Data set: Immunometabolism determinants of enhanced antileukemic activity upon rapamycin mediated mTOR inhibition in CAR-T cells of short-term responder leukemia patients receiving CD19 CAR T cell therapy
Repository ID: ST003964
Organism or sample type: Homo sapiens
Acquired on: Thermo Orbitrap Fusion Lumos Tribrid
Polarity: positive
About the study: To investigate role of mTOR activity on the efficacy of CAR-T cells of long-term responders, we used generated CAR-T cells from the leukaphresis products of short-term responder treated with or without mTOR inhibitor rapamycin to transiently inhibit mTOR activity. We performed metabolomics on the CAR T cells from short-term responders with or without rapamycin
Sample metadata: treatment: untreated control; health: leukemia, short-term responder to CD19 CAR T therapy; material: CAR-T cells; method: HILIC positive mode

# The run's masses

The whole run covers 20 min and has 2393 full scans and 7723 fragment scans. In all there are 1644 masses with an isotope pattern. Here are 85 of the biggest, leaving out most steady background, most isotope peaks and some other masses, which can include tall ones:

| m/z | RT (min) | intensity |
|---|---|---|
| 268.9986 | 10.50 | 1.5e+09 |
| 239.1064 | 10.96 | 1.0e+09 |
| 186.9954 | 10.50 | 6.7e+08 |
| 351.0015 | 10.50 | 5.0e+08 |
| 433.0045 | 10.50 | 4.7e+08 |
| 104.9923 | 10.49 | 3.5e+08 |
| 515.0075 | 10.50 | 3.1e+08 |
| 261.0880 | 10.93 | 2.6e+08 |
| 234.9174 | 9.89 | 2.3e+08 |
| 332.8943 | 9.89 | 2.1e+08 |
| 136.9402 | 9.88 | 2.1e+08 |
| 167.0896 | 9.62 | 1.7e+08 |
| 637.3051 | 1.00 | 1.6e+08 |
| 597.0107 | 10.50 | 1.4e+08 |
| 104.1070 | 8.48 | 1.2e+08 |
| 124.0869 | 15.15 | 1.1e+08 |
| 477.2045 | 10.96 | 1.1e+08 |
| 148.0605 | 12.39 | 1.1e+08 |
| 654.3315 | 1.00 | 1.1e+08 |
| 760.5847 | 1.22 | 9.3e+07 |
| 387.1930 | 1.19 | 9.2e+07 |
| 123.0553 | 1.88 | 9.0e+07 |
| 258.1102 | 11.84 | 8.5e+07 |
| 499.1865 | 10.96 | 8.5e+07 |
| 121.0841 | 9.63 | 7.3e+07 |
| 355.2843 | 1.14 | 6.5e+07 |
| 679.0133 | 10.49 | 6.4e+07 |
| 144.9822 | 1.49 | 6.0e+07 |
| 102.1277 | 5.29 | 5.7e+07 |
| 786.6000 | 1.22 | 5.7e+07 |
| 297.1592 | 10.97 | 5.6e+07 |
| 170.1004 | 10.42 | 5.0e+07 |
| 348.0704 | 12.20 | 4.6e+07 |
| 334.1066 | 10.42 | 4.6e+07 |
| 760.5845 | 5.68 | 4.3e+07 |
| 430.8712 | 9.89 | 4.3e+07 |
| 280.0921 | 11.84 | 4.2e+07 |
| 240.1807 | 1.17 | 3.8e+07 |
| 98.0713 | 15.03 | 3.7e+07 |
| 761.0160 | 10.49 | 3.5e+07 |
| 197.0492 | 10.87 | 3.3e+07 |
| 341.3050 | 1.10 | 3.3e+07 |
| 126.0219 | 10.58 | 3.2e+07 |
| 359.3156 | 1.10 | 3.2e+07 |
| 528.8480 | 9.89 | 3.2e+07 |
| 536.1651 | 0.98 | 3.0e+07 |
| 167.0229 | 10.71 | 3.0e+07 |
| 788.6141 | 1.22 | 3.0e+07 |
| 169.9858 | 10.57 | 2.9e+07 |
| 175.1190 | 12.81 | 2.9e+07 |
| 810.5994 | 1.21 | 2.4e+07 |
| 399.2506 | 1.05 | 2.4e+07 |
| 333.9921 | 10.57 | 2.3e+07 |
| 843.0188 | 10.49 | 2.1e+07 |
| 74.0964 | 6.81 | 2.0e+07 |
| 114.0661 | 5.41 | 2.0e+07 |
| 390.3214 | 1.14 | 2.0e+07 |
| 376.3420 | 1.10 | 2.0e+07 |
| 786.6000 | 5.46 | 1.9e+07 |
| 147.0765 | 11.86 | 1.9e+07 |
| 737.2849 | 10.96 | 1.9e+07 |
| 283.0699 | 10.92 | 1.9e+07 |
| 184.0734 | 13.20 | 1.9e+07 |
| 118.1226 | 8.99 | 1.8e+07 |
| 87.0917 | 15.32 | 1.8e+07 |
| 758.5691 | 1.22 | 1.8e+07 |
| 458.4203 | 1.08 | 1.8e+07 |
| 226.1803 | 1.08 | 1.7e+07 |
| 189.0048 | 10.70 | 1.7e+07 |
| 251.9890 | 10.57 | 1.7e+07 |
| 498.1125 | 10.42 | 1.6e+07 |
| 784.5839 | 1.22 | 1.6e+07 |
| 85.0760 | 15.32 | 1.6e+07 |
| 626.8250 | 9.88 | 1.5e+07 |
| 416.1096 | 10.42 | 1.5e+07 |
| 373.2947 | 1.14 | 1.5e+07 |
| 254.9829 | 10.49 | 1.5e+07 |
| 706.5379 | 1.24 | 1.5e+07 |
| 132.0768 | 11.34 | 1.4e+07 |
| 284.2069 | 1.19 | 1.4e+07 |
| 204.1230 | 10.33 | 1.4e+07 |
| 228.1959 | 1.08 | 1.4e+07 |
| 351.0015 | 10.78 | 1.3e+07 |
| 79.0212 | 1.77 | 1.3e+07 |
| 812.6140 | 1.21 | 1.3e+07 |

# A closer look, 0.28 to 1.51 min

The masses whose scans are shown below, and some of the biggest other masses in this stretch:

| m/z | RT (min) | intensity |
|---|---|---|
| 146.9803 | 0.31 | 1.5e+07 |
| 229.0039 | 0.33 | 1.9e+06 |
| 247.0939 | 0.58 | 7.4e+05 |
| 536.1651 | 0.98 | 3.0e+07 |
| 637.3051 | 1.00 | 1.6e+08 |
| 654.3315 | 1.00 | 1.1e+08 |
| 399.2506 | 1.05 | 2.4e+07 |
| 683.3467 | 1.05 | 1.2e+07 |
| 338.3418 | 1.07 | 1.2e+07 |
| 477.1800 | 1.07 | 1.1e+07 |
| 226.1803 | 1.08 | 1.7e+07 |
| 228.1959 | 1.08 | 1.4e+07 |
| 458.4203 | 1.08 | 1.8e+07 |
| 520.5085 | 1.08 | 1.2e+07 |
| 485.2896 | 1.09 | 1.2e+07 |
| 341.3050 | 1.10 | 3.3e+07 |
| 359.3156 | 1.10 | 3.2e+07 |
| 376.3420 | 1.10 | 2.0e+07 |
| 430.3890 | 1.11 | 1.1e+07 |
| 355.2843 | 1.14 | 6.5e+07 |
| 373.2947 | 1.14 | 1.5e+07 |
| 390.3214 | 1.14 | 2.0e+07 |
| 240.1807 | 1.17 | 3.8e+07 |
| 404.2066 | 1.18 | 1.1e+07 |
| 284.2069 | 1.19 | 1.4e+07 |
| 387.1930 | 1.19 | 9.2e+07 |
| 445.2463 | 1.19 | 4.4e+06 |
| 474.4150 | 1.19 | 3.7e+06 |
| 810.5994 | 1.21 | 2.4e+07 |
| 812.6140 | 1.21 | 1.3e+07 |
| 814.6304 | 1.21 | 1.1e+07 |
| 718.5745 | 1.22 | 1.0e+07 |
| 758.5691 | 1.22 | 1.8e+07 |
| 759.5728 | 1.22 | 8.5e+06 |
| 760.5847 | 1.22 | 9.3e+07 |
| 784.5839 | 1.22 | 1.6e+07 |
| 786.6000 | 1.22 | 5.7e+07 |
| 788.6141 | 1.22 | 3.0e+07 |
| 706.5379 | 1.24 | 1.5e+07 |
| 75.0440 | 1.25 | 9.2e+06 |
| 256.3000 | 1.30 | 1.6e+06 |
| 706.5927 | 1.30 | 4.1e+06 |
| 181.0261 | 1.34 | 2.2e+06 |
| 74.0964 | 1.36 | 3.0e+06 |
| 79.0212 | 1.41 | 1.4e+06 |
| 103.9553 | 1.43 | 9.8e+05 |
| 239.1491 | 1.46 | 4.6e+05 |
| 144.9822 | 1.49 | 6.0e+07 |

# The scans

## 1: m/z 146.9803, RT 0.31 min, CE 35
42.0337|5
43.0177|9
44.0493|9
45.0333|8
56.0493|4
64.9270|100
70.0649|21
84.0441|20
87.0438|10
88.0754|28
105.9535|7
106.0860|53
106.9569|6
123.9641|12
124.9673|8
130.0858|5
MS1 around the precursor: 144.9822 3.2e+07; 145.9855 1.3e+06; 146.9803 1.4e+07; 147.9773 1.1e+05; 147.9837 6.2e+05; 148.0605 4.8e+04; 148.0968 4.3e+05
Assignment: Reads as inorganic or metal-containing ion. This scan alone may not settle the call.

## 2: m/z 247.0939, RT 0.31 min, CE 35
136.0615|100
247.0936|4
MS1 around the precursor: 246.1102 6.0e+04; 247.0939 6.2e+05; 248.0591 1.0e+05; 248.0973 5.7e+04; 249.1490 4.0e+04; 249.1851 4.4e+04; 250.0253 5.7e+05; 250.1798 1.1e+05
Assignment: Tentative composition C10H11N6O2+.
Annotated peaks: 136.0615 C5H6N5+; 247.0936 C10H11N6O2+ precursor

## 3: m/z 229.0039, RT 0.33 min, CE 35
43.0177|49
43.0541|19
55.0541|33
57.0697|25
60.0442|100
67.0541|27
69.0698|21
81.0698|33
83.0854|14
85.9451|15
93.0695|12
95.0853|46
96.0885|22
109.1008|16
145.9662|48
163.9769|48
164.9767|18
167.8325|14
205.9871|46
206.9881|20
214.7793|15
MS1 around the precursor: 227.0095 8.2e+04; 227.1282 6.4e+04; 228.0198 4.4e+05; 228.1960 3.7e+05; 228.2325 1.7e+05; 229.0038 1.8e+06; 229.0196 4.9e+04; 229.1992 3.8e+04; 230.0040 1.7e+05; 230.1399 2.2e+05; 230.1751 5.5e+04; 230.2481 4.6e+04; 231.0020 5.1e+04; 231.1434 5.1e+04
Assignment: Unknown.

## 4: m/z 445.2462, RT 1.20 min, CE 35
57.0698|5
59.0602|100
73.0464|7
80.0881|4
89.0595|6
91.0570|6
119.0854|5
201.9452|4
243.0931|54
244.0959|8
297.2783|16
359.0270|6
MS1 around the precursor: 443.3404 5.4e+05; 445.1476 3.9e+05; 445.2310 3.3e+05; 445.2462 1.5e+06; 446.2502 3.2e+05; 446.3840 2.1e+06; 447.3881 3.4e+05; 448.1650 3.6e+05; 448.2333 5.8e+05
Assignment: By mass alone: 89.0595 C4H9O2+, 59.0602 C2H7N2+, 57.0698 C4H9+. Candidate ion formulas, none certain: C21H38N2O6P+ 0.31.

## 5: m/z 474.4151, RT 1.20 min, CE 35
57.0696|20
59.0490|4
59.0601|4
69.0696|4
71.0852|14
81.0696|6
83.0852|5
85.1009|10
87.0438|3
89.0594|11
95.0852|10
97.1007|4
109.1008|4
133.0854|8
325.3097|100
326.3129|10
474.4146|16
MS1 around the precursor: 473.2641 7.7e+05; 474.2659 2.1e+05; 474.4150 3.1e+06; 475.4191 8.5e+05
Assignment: Candidate ion formulas, none certain: C27H56NO5+ 0.90. If right, neutral C27H52O5, [M+NH4]+. If C27H56NO5+: peaks explained: 325.3097 C21H41O2+, 109.1008 C8H13+, 97.1007 C7H13+, 95.0852 C7H11+, 85.1009 C6H13+, 83.0852 C6H11+, 81.0696 C6H9+, 71.0852 C5H11+, 57.0696 C4H9+.

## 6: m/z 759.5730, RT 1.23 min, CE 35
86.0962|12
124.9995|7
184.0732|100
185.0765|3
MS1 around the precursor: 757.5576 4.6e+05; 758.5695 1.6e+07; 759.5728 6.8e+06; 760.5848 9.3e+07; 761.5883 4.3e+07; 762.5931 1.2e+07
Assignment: Tentatively the lipid PC 34:2 (C42H80NO8P, [M+H]+). The selected precursor is its M+1 isotope peak.

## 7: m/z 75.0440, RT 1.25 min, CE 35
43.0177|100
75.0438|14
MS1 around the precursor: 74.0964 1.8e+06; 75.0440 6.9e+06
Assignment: Likely formula C3H6O2 ([M+H]+, ion C3H7O2+).
Annotated peaks: 43.0177 C2H3O+; 75.0438 C3H7O2+ precursor
Chance of each structure for C3H6O2 [M+H]+: Methyl acetate, COC(C)=O 0.41; none of these 0.59

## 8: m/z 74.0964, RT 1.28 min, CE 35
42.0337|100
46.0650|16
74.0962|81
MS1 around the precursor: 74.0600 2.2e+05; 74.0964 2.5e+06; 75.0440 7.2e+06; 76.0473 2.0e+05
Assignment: Composition C4H12N+; not identified further. Possibly formed in the source. Much of the strong signal is not assigned to this ion.

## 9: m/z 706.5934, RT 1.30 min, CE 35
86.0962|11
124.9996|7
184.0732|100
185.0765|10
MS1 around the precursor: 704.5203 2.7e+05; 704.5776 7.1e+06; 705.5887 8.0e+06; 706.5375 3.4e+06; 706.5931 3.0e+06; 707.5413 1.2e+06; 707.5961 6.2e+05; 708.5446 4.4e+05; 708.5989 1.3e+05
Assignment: Composition C39H82N2O6P+; not identified further. Likely class: Sphingolipids. The selected precursor is its M+1 isotope peak. The spectrum may be mixed.

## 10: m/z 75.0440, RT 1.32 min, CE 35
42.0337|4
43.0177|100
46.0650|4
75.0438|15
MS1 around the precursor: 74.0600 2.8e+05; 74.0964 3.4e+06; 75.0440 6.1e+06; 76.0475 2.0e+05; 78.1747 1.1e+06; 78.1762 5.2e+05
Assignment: Likely formula C3H6O2 ([M+H]+, ion C3H7O2+).
Annotated peaks: 43.0177 C2H3O+; 75.0438 C3H7O2+ precursor
Chance of each structure for C3H6O2 [M+H]+: Methyl acetate, COC(C)=O 0.41; none of these 0.59

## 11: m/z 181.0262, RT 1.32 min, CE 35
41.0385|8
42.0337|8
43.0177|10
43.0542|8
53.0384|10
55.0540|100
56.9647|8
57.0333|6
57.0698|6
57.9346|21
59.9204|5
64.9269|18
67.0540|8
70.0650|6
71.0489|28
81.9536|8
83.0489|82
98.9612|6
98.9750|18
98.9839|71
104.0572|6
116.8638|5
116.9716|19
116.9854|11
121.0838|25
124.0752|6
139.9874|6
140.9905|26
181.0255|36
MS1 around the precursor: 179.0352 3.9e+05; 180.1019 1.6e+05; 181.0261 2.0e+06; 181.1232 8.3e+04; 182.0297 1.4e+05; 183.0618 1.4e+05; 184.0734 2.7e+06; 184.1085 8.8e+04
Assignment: Tentative composition C5H10O5P+.
Annotated peaks: 41.0385 C3H5+; 43.0177 C2H3O+; 43.0542 C3H7+; 53.0384 C4H5+; 55.0540 C4H7+; 57.0333 C3H5O+; 57.0698 C4H9+; 67.0540 C5H7+; 71.0489 C4H7O+; 83.0489 C5H7O+; 98.9839 H4O4P+; 181.0255 C5H10O5P+ precursor

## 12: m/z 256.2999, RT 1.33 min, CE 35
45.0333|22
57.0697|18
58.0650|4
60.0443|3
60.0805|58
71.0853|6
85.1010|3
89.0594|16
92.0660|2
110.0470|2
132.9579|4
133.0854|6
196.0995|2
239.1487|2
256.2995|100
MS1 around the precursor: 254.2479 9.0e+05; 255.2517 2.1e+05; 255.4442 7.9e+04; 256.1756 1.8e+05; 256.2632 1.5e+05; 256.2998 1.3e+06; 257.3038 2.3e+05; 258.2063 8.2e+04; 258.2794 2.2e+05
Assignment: Likely Trimethyltetradecylammonium, CCCCCCCCCCCCCC[N+](C)(C)C or a close isomer (C17H38N, [M]+).
Annotated peaks: 57.0697 C4H9+; 58.0650 C3H8N+; 60.0805 C3H10N+; 71.0853 C5H11+; 85.1010 C6H13+; 256.2995 C17H38N+ precursor

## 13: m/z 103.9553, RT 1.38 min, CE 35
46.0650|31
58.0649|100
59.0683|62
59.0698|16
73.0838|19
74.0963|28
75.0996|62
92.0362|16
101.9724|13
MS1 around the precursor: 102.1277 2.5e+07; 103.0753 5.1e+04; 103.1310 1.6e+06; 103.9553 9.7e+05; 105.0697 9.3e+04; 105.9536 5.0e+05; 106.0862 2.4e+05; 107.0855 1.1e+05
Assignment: No annotation.

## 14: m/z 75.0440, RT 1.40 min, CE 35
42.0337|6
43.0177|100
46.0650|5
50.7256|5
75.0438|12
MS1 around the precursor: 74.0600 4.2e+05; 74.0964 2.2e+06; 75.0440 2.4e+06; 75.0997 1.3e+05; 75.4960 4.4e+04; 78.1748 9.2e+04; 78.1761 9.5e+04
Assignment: Likely formula C3H6O2 ([M+H]+, ion C3H7O2+).
Annotated peaks: 43.0177 C2H3O+; 75.0438 C3H7O2+ precursor
Chance of each structure for C3H6O2 [M+H]+: Methyl acetate, COC(C)=O 0.41; none of these 0.59

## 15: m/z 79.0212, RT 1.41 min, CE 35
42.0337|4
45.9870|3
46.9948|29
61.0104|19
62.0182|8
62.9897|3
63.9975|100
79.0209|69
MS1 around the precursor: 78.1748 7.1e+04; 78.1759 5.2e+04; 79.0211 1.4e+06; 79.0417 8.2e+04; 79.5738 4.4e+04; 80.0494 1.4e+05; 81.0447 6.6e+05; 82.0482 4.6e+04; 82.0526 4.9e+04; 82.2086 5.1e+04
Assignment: [M+H]+ of C2H6OS, probably Dimethyl sulfoxide, C[S+](C)[O-].
Annotated peaks: 46.9948 CH3S+; 61.0104 C2H5S+; 79.0209 C2H7OS+ precursor
Chance of each structure for C2H6OS [M+H]+: Dimethyl sulfoxide, C[S+](C)[O-] 0.78; none of these 0.22

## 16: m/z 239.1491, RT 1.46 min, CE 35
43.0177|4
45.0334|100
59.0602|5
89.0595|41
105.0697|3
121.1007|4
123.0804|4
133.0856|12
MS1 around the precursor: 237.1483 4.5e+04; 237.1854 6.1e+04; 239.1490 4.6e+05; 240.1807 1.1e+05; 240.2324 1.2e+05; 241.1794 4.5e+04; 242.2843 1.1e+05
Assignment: Likely pentaethylene glycol, OCCOCCOCCOCCOCCO or a close isomer (C10H22O6, [M+H]+).
Annotated peaks: 43.0177 C2H3O+; 45.0334 C2H5O+; 89.0595 C4H9O2+; 121.1007 C9H13+; 123.0804 C8H11O+; 133.0856 C6H13O3+
Chance of each structure for C10H22O6 [M+H]+: pentaethylene glycol, OCCOCCOCCOCCOCCO 0.48; none of these 0.52

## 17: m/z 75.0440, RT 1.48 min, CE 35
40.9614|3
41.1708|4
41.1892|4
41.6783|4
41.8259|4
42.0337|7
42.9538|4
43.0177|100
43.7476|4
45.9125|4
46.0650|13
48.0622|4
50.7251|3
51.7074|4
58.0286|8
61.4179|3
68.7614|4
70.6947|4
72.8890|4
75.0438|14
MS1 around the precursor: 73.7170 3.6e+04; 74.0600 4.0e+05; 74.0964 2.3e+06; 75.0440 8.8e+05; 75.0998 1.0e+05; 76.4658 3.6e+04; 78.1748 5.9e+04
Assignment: Likely formula C3H6O2 ([M+H]+, ion C3H7O2+). This spectrum alone may not be enough to confirm it.
Annotated peaks: 43.0177 C2H3O+; 75.0438 C3H7O2+ precursor
Chance of each structure for C3H6O2 [M+H]+: Methyl acetate, COC(C)=O 0.30; none of these 0.70

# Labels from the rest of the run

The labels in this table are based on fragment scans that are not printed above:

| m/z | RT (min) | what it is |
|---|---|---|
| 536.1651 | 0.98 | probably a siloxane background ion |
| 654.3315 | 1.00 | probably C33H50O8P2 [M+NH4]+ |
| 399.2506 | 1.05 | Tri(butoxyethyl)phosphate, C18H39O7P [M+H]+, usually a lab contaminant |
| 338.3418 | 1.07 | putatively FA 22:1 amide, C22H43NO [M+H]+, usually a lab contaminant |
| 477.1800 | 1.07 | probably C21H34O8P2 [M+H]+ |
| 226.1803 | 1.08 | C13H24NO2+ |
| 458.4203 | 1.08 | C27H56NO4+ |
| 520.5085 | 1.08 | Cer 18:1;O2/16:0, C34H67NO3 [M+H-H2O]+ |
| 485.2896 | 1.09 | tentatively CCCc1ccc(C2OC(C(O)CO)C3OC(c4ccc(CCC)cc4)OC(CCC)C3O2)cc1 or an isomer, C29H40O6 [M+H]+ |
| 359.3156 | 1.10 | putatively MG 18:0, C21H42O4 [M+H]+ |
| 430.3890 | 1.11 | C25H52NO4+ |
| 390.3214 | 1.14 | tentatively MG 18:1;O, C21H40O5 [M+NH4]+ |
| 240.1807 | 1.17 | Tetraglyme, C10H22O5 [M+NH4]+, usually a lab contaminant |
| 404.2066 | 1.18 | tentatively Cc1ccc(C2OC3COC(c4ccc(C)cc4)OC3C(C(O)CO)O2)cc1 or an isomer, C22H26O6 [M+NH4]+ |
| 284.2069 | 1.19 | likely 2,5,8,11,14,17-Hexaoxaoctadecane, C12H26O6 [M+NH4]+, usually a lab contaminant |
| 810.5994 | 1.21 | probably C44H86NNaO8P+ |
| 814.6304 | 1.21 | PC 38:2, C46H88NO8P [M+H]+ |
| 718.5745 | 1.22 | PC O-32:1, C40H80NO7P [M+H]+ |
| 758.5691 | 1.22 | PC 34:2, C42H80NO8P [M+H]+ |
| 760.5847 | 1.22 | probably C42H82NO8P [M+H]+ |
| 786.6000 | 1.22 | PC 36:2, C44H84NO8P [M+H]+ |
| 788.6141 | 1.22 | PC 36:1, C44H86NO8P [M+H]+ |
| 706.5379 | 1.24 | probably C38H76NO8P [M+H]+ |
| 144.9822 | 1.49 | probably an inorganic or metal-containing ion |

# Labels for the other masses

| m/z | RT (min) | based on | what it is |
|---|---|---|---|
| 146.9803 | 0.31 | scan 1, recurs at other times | probably an inorganic or metal-containing ion (perhaps background, or a peak's tail) |
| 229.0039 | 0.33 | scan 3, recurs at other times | unassigned (perhaps background, or a peak's tail) |
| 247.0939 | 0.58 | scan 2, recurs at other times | tentatively C10H11N6O2+ (perhaps background, or a peak's tail) |
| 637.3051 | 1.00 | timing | probably [M+H]+ of the molecule that gives 654.3315 (C33H50O8P2) |
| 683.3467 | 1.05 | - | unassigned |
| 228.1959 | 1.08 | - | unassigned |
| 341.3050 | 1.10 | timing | probably [M+H-H2O]+ of the molecule that gives 359.3156 (putatively MG 18:0) |
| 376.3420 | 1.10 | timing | probably [M+NH4]+ of the molecule that gives 359.3156 (putatively MG 18:0) |
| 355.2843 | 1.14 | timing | probably [M+H-H2O]+ of the molecule that gives 390.3214 (tentatively MG 18:1;O) |
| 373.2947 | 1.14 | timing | probably [M+H]+ of the molecule that gives 390.3214 (tentatively MG 18:1;O) |
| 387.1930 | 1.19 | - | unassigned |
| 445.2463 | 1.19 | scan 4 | unassigned |
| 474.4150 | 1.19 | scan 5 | unassigned |
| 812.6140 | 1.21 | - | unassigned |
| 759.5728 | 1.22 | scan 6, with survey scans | probably an isotope peak of 758.5691 |
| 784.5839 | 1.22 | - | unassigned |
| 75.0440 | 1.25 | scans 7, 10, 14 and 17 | probably C3H6O2 [M+H]+ |
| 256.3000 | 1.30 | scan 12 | likely Trimethyltetradecylammonium or an isomer, C17H38N [M]+, usually a lab contaminant |
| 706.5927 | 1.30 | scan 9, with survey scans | probably an isotope peak of 705.5878 |
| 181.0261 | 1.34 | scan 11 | tentatively C5H10O5P+ |
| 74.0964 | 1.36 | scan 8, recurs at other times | probably C4H12N+ (the spectrum may be mixed) (perhaps background, or a peak's tail) |
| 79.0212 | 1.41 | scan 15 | likely Dimethyl sulfoxide, C2H6OS [M+H]+, usually a lab contaminant |
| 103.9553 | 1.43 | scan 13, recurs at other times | unassigned (perhaps background, or a peak's tail) |
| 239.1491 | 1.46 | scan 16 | likely pentaethylene glycol or an isomer, C10H22O6 [M+H]+, usually a lab contaminant |

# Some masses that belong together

- At 1.00 min, 2 masses probably come from one molecule, C33H50O8P2: 654.3315 [M+NH4]+ and 637.3051 [M+H]+.
- At 1.10 min, 3 masses probably come from one molecule, putatively MG 18:0 (C21H42O4): 359.3156 [M+H]+, 376.3420 [M+NH4]+ and 341.3050 [M+H-H2O]+.
- At 1.14 min, 3 masses probably come from one molecule, tentatively MG 18:1;O (C21H40O5): 390.3214 [M+NH4]+, 373.2947 [M+H]+ and 355.2843 [M+H-H2O]+.